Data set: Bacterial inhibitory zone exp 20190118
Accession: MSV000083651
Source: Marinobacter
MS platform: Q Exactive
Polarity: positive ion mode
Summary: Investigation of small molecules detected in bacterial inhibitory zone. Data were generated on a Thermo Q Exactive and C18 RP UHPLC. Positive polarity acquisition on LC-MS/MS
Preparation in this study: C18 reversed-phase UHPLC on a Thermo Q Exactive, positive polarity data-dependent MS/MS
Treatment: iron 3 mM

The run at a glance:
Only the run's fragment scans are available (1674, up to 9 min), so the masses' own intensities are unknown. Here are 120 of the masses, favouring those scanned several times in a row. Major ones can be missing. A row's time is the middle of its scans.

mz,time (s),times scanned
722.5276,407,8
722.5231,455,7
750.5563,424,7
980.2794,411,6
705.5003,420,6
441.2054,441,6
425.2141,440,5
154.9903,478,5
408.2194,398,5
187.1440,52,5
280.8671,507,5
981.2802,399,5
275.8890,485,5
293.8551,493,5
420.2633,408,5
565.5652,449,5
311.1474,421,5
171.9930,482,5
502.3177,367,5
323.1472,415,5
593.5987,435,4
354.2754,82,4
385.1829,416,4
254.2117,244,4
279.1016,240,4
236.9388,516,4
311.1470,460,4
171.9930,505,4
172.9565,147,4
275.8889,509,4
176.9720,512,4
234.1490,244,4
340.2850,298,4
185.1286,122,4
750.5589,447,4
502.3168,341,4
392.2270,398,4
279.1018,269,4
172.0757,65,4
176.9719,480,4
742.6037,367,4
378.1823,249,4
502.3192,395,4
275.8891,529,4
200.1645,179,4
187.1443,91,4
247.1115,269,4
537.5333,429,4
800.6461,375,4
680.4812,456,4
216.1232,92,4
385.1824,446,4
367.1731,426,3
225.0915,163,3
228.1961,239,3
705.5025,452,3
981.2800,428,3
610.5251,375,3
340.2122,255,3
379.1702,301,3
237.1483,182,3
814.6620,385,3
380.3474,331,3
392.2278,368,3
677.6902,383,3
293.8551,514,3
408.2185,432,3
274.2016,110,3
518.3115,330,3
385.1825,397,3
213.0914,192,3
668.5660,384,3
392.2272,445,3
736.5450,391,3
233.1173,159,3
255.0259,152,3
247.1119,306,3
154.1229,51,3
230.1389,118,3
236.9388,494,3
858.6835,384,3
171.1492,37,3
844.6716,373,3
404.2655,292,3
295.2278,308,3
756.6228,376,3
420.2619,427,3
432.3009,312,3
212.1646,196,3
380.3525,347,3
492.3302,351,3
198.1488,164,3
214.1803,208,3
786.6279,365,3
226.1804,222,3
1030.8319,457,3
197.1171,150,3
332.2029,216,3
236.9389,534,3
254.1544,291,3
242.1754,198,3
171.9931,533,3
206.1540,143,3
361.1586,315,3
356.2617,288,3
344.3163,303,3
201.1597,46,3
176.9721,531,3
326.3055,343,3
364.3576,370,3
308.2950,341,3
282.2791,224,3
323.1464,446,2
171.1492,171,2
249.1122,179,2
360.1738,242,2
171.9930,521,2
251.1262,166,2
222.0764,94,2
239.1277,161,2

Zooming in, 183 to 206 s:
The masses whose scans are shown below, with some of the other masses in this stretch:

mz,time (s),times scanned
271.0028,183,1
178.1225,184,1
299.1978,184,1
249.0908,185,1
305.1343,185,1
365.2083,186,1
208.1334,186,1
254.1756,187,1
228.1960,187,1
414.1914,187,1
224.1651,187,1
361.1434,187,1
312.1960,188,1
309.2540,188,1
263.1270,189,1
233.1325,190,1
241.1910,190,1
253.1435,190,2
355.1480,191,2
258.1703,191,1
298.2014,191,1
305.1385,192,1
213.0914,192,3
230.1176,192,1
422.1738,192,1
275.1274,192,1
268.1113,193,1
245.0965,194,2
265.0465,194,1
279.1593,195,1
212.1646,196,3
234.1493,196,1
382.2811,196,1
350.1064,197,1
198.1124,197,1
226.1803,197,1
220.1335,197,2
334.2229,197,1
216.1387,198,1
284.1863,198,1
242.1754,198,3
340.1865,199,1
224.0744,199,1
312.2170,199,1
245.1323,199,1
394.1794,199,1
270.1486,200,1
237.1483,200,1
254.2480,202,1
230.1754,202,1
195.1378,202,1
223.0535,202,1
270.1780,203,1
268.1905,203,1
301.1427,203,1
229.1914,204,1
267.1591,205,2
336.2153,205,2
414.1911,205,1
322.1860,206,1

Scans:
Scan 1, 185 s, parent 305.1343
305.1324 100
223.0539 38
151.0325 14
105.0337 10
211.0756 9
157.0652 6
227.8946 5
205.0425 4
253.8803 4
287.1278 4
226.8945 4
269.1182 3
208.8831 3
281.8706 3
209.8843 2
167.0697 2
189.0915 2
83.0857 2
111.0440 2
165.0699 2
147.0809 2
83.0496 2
Ion C16H21N2O2S+, likely [M+H]+ of C16H20N2O2S; structure open. Estimated probability 0.72.
Fragment ions:
- 305.1324 = C16H21N2O2S+ precursor
- 223.0539 = C10H11N2O2S+ (C6H10 lost)
- 211.0756 = C14H11O2+
- 205.0425 = C10H9N2OS+
- 189.0915 = C12H13O2+
- 157.0652 = C11H9O+
- 151.0325 = C7H7N2S+
- 147.0809 = C10H11O+
- 111.0440 = C6H7O2+
- 105.0337 = C7H5O+
- 83.0857 = C6H11+
- 83.0496 = C5H7O+

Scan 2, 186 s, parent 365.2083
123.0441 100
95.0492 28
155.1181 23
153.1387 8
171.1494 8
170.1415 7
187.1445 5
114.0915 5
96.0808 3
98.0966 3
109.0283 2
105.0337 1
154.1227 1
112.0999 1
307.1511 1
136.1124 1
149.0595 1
Ion C19H29N2O5+, likely [M+H]+ of C19H28N2O5; structure open. Estimated probability 0.74.
Fragment ions:
- 187.1445 = C9H19N2O2+
- 171.1494 = C9H19N2O+
- 155.1181 = C8H15N2O+
- 153.1387 = C9H17N2+
- 123.0441 = C7H7O2+
- 114.0915 = C6H12NO+
- 95.0492 = C6H7O+

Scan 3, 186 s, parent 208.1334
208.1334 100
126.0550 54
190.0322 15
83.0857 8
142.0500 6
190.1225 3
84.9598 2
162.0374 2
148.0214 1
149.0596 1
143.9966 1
Tentative composition C12H18NO2+. Estimated probability 0.68.
Fragment ions:
- 208.1334 = C12H18NO2+ precursor
- 190.1225 = C12H16NO+ (H2O lost)
- 126.0550 = C6H8NO2+ (C6H10 lost)
- 83.0857 = C6H11+

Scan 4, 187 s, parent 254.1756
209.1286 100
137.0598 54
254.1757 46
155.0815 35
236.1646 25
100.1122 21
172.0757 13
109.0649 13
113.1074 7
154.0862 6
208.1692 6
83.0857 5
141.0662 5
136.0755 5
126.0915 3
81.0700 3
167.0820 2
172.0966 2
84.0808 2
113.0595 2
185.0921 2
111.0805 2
Tentative composition C14H24NO3+.

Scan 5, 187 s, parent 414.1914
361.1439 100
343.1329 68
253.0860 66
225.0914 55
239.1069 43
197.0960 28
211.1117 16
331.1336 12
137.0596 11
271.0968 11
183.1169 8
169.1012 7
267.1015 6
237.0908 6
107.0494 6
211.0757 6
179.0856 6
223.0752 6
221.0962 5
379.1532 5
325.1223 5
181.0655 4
Tentatively OCc1cc(CO)c(O)c(Cc2cc(Cc3cccc(CO)c3O)ccc2O)c1 or a related isomer (C23H24O6, [M+NH4]+). Estimated probability 0.51.
Fragment ions:
- 379.1532 = C23H23O5+ (H2O + NH3 lost)
- 361.1439 = C23H21O4+ (2 H2O + NH3 lost)
- 343.1329 = C23H19O3+
- 331.1336 = C22H19O3+
- 325.1223 = C23H17O2+
- 271.0968 = C16H15O4+
- 267.1015 = C17H15O3+
- 253.0860 = C16H13O3+
- 239.1069 = C16H15O2+
- 237.0908 = C16H13O2+
- 225.0914 = C15H13O2+
- 223.0752 = C15H11O2+
- 221.0962 = C16H13O+
- 211.1117 = C15H15O+
- 211.0757 = C14H11O2+
- 197.0960 = C14H13O+
- 183.1169 = C14H15+
- 181.0655 = C13H9O+
- 179.0856 = C14H11+
- 169.1012 = C13H13+
- 137.0596 = C8H9O2+
- 107.0494 = C7H7O+

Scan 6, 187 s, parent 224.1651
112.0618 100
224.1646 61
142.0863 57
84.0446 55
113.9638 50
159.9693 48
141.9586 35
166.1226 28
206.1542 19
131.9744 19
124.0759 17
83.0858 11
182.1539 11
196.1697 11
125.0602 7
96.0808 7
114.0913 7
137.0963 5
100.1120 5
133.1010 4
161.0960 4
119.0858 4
Losses from the precursor: H2O to 206.1542, CO to 196.1697, C2H2O to 182.1539. Fragments with one fitting formula: 137.0963 C9H13O+, 125.0602 C7H9O2+, 124.0759 C7H10NO+, 96.0808 C6H10N+, 84.0446 C4H6NO+, 83.0858 C6H11+. Commonly read as 84.0446 (glutamate or glutamine fragment), though other structures fit. Formula: undetermined. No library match.

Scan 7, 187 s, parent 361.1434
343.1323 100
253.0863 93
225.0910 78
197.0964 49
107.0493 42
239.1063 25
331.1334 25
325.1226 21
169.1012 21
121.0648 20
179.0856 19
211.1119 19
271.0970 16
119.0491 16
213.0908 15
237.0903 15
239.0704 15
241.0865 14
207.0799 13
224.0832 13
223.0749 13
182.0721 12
Comes out with scan 5, and the two masses fit one molecule, C23H24O6, as [M+NH4]+ there and [M+H-2H2O]+ here. The ion is then C23H21O4+.
Fragment ions:
- 343.1323 = C23H19O3+ (H2O lost)
- 331.1334 = C22H19O3+ (CH2O lost)
- 325.1226 = C23H17O2+ (2 H2O lost)
- 271.0970 = C16H15O4+ (C7H6 lost)
- 253.0863 = C16H13O3+
- 241.0865 = C15H13O3+
- 239.1063 = C16H15O2+
- 239.0704 = C15H11O3+
- 237.0903 = C16H13O2+
- 225.0910 = C15H13O2+
- 224.0832 = C15H12O2+•
- 223.0749 = C15H11O2+
- 213.0908 = C14H13O2+
- 211.1119 = C15H15O+
- 207.0799 = C15H11O+
- 197.0964 = C14H13O+
- 182.0721 = C13H10O+•
- 179.0856 = C14H11+
- 169.1012 = C13H13+
- 121.0648 = C8H9O+
- 119.0491 = C8H7O+
- 107.0493 = C7H7O+

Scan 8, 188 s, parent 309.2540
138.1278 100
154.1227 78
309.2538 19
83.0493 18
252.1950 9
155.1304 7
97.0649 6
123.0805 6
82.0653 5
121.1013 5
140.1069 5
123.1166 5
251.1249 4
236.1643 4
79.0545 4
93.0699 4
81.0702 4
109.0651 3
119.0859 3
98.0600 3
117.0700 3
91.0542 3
Ion C18H33N2O2+, likely [M+H]+ of C18H32N2O2; structure open. Estimated probability 0.82.
Fragment ions:
- 309.2538 = C18H33N2O2+ precursor
- 252.1950 = C15H26NO2+ (C3H7N lost)
- 236.1643 = C14H22NO2+ (C4H11N lost)
- 154.1227 = C9H16NO+
- 140.1069 = C8H14NO+
- 138.1278 = C9H16N+
- 123.1166 = C9H15+
- 121.1013 = C9H13+
- 97.0649 = C6H9O+
- 83.0493 = C5H7O+
- 82.0653 = C5H8N+
- 79.0545 = C6H7+

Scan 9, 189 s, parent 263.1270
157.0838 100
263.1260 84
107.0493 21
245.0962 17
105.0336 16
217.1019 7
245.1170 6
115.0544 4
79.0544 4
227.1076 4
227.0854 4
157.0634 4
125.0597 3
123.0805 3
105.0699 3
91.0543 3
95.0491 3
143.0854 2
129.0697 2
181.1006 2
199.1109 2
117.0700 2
Tentative composition C13H20NaO4+. Estimated probability 0.59.
Fragment ions:
- 263.1260 = C13H20NaO4+ precursor
- 157.0838 = C6H14NaO3+
- 115.0544 = C9H7+
- 107.0493 = C7H7O+
- 105.0336 = C7H5O+

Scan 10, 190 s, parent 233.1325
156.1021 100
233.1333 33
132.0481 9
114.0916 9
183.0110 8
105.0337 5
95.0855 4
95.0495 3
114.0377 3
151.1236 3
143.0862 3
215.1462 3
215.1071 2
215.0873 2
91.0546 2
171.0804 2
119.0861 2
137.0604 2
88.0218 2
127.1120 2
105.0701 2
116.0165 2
Tentative composition C18H17+. This spectrum alone may not be enough to confirm it. Much of the strong signal is not assigned to this ion.

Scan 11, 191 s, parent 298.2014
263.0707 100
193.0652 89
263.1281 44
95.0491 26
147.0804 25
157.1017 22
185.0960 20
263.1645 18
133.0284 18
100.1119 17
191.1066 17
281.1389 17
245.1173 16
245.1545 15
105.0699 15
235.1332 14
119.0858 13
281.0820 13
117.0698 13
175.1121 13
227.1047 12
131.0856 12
Ion C16H28NO4+, likely [M+NH4]+ of C16H24O4; structure open. Estimated probability 0.86.
Fragment ions:
- 263.1645 = C16H23O3+ (H2O + NH3 lost)
- 245.1545 = C16H21O2+ (2 H2O + NH3 lost)
- 235.1332 = C14H19O3+
- 185.0960 = C13H13O+
- 157.1017 = C12H13+
- 147.0804 = C10H11O+
- 133.0284 = C8H5O2+
- 131.0856 = C10H11+
- 119.0858 = C9H11+
- 117.0698 = C9H9+
- 105.0699 = C8H9+
- 95.0491 = C6H7O+

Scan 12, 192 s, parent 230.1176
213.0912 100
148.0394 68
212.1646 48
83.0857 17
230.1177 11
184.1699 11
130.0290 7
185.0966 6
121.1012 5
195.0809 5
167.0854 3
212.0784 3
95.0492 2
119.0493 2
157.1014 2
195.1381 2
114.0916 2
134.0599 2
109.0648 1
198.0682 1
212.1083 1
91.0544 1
Tentative composition C14H16NO2+. This ion alone may not settle the call. Estimated probability 0.82.
Fragment ions:
- 230.1177 = C14H16NO2+ precursor
- 213.0912 = C14H13O2+ (NH3 lost)
- 195.0809 = C14H11O+ (H2O + NH3 lost)
- 185.0966 = C13H13O+ (CH3NO lost)
- 148.0394 = C8H6NO2+ (C6H10 lost)
- 121.1012 = C9H13+
- 83.0857 = C6H11+

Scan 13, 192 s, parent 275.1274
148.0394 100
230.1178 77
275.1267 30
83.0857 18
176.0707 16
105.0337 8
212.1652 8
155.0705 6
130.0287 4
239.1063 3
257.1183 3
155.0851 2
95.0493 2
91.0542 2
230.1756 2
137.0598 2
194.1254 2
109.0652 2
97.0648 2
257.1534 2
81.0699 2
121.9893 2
Tentative composition C16H19O4+. Much of the strong signal is not assigned to this ion.

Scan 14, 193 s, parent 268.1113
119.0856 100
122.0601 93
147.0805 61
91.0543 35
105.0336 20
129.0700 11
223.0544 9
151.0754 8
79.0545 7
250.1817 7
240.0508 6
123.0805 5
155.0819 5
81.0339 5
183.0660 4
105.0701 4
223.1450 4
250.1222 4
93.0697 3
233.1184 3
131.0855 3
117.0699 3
Fragments with one fitting formula: 129.0700 C10H9+, 119.0856 C9H11+, 91.0543 C7H7+, 79.0545 C6H7+. Commonly read as 91.0543 (benzyl or tropylium), though other structures fit. Candidate ion formulas, none certain: C12H18N3O2S+ 0.42. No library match.

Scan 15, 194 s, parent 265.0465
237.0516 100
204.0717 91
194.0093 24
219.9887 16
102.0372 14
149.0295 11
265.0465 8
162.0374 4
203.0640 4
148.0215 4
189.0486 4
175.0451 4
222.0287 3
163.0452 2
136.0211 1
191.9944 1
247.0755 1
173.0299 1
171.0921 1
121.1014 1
Tentative composition C12H13N2OS2+. Estimated probability 0.59.
Chance of each structure for C12H12N2OS2 [M+H]+:
- CN(C)C=C(SC=O)c1nc2ccccc2s1 (in silico): 0.13
- not listed: 0.87
Fragment ions:
- 265.0465 = C12H13N2OS2+ precursor
- 237.0516 = C11H13N2S2+ (CO lost)
- 219.9887 = C10H6NOS2+ (C2H7N lost)
- 204.0717 = C11H12N2S+•
- 203.0640 = C11H11N2S+ (CH2OS lost)
- 194.0093 = C9H8NS2+ (C3H5NO lost)
- 162.0374 = C9H8NS+
- 149.0295 = C8H7NS+•
- 102.0372 = C4H8NS+

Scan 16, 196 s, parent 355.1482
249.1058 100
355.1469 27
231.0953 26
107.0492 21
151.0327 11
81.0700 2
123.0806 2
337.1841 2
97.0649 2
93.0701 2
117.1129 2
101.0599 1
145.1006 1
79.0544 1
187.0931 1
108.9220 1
Ion C20H23N2O2S+, likely [M+H]+ of C20H22N2O2S; structure open. Estimated probability 0.89.
Fragment ions:
- 355.1469 = C20H23N2O2S+ precursor
- 249.1058 = C13H17N2OS+
- 231.0953 = C13H15N2S+
- 151.0327 = C7H7N2S+
- 107.0492 = C7H7O+

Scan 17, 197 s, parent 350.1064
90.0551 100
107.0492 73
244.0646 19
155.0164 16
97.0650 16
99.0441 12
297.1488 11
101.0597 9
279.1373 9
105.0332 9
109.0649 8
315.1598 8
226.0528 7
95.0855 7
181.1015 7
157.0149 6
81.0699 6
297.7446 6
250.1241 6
Candidate ion formulas, none certain: C17H20NO5S+ 0.67. The first would be C17H19NO5S as [M+H]+. Assuming C17H20NO5S+: fragments: 250.1241 C17H16NO+, 244.0646 C10H14NO4S+, 226.0528 C10H12NO3S+, 181.1015 C14H13+, 155.0164 C7H7O2S+, 109.0649 C7H9O+, 107.0492 C7H7O+, 105.0332 C7H5O+, 101.0597 C5H9O2+, 99.0441 C5H7O2+, 97.0650 C6H9O+, 95.0855 C7H11+, 90.0551 C3H8NO2+, 81.0699 C6H9+. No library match.

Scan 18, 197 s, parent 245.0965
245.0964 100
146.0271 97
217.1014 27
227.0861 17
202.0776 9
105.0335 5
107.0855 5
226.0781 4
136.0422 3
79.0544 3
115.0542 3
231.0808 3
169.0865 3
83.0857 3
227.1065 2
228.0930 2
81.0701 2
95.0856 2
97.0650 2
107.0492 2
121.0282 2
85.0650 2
Probably not a sample metabolite as such: calcium adduct ion, CaC12H17N2O+. Estimated probability 0.51.

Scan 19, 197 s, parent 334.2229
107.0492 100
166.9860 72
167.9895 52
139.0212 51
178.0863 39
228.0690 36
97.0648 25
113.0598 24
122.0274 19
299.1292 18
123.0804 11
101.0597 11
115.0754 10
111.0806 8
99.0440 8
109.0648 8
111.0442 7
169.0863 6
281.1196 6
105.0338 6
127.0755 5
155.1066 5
The ion is C16H32NO6+. A better scan would help confirm this.

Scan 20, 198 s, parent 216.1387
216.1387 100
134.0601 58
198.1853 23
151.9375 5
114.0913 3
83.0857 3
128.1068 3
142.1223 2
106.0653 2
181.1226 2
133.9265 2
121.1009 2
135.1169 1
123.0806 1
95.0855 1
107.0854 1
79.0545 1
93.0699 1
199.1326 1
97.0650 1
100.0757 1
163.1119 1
Ion C14H18NO+, likely [M+H]+ of C14H17NO; structure open. Estimated probability 0.74.
Chance of each structure for C14H17NO [M+H]+:
- 3-cyclohexyl-1H-indol-5-ol, Oc1ccc2[nH]cc(C3CCCCC3)c2c1: 0.08
- 6-cyclohexyl-1,3-dihydroindol-2-one, O=C1Cc2ccc(C3CCCCC3)cc2N1: 0.04
- not listed: 0.88
Fragment ions:
- 216.1387 = C14H18NO+ precursor
- 134.0601 = C8H8NO+ (C6H10 lost)
- 128.1068 = C7H14NO+ (C7H4 lost)
- 114.0913 = C6H12NO+
- 83.0857 = C6H11+

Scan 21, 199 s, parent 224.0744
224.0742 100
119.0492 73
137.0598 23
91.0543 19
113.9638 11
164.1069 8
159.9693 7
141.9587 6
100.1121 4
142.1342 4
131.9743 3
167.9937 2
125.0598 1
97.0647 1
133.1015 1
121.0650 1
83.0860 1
Tentative composition C11H14NO2S+. Estimated probability 0.74.
Fragment ions:
- 224.0742 = C11H14NO2S+ precursor
- 164.1069 = C10H14NO+ (COS lost)
- 137.0598 = C8H9O2+ (C3H5NS lost)
- 119.0492 = C8H7O+
- 113.9638 = C3NO2S+
- 91.0543 = C7H7+

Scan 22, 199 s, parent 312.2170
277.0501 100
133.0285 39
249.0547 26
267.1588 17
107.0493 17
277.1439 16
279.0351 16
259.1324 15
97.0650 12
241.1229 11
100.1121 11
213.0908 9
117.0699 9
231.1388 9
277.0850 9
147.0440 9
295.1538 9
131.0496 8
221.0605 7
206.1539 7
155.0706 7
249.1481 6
Losses from the precursor: C2H7N to 267.1588. Fragments with one fitting formula: 155.0706 C8H11O3+, 107.0493 C7H7O+, 100.1121 C6H14N+, 97.0650 C6H9O+. Formula: undetermined. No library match.

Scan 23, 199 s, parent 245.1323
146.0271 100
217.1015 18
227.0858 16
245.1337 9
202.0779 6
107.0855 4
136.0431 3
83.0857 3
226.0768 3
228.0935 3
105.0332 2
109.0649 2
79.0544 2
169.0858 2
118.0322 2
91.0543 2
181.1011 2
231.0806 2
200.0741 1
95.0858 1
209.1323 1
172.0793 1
Losses from the precursor: C2H4 to 217.1015. Candidate ion formulas, none certain: C11H21N2O2S+ 0.22. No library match.

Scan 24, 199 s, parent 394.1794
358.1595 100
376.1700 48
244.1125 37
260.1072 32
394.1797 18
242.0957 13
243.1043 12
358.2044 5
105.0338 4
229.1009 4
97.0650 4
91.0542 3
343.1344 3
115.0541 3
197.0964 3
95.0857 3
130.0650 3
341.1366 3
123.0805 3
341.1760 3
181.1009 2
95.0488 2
Losses from the precursor: H2O to 376.1700, 2 H2O to 358.1595. Candidate ion formulas, none certain: C27H24NO2+ 0.85; C19H28N3O4S+ 0.15. Assuming C27H24NO2+: assigned ions: 376.1700 C27H22NO+, 358.1595 C27H20N+, 260.1072 C18H14NO+, 244.1125 C18H14N+, 242.0957 C18H12N+, 105.0338 C7H5O+. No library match.

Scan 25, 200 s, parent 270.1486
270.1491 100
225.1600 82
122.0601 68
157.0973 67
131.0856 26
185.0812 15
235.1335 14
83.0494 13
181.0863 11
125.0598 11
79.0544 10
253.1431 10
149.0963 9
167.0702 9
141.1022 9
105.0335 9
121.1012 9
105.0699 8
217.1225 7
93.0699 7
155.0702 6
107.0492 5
Fragments with one fitting formula: 149.0963 C10H13O+, 131.0856 C10H11+, 121.1012 C9H13+, 105.0699 C8H9+, 93.0699 C7H9+, 83.0494 C5H7O+, 79.0544 C6H7+. Formula: undetermined. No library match.

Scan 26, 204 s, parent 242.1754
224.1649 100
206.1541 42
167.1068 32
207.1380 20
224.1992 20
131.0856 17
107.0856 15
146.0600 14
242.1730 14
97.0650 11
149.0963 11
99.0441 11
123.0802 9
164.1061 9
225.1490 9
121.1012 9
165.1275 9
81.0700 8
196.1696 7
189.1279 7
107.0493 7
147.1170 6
The ion is C13H24NO3+. Estimated probability 0.99.
Fragment ions:
- 242.1730 = C13H24NO3+ precursor
- 225.1490 = C13H21O3+ (NH3 lost)
- 224.1649 = C13H22NO2+ (H2O lost)
- 207.1380 = C13H19O2+ (H2O + NH3 lost)
- 206.1541 = C13H20NO+ (2 H2O lost)
- 196.1696 = C12H22NO+ (CH2O2 lost)
- 189.1279 = C13H17O+ (2 H2O + NH3 lost)
- 167.1068 = C10H15O2+ (C3H9NO lost)
- 165.1275 = C11H17O+ (C2H7NO2 lost)
- 164.1061 = C10H14NO+
- 149.0963 = C10H13O+
- 147.1170 = C11H15+
- 131.0856 = C10H11+
- 121.1012 = C9H13+
- 107.0856 = C8H11+
- 107.0493 = C7H7O+
- 99.0441 = C5H7O2+
- 97.0650 = C6H9O+
- 81.0700 = C6H9+

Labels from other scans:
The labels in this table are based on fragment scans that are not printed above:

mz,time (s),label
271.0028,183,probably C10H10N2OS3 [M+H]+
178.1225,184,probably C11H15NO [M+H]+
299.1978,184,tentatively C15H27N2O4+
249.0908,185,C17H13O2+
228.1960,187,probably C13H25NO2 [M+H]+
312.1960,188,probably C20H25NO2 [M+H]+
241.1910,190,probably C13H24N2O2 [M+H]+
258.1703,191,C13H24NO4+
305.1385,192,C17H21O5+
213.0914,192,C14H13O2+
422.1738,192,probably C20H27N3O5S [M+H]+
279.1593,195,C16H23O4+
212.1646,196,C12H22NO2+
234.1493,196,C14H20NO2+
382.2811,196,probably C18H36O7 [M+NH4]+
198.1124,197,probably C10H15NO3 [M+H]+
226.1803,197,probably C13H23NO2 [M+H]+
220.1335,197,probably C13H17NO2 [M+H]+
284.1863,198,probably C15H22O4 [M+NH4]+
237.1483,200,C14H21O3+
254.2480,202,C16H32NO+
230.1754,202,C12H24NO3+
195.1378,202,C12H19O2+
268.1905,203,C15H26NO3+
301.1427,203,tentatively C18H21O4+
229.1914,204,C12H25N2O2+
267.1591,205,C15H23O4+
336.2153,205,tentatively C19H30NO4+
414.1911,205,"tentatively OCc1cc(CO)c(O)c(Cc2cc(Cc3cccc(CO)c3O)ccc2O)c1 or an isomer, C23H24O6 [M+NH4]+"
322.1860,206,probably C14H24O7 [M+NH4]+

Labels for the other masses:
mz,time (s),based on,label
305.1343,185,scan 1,probably C16H20N2O2S [M+H]+
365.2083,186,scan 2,probably C19H28N2O5 [M+H]+
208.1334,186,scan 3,tentatively C12H18NO2+
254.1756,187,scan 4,tentatively C14H24NO3+
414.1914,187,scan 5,"tentatively OCc1cc(CO)c(O)c(Cc2cc(Cc3cccc(CO)c3O)ccc2O)c1 or an isomer, C23H24O6 [M+NH4]+"
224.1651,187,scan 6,unassigned
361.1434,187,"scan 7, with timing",probably [M+H-2H2O]+ of the molecule that gives 414.1914 (C23H24O6)
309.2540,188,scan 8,probably C18H32N2O2 [M+H]+
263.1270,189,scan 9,tentatively C13H20NaO4+
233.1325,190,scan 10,tentatively C18H17+ (the spectrum may be mixed)
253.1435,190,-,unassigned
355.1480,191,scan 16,probably C20H22N2O2S [M+H]+
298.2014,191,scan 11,probably C16H24O4 [M+NH4]+
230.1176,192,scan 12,tentatively C14H16NO2+
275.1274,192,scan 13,tentatively C16H19O4+ (the spectrum may be mixed)
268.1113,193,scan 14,unassigned
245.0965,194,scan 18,probably a calcium adduct ion
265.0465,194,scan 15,tentatively C12H13N2OS2+
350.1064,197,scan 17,unassigned
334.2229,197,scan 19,probably C16H32NO6+
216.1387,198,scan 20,probably C14H17NO [M+H]+
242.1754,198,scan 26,C13H24NO3+
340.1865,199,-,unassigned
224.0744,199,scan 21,tentatively C11H14NO2S+
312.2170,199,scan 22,unassigned
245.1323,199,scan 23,unassigned
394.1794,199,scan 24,unassigned
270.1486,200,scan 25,unassigned
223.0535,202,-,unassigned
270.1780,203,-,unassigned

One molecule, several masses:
- At 187 s, 2 masses probably come from one molecule, tentatively OCc1cc(CO)c(O)c(Cc2cc(Cc3cccc(CO)c3O)ccc2O)c1 or an isomer (C23H24O6): 414.1914 [M+NH4]+ and 361.1434 [M+H-2H2O]+.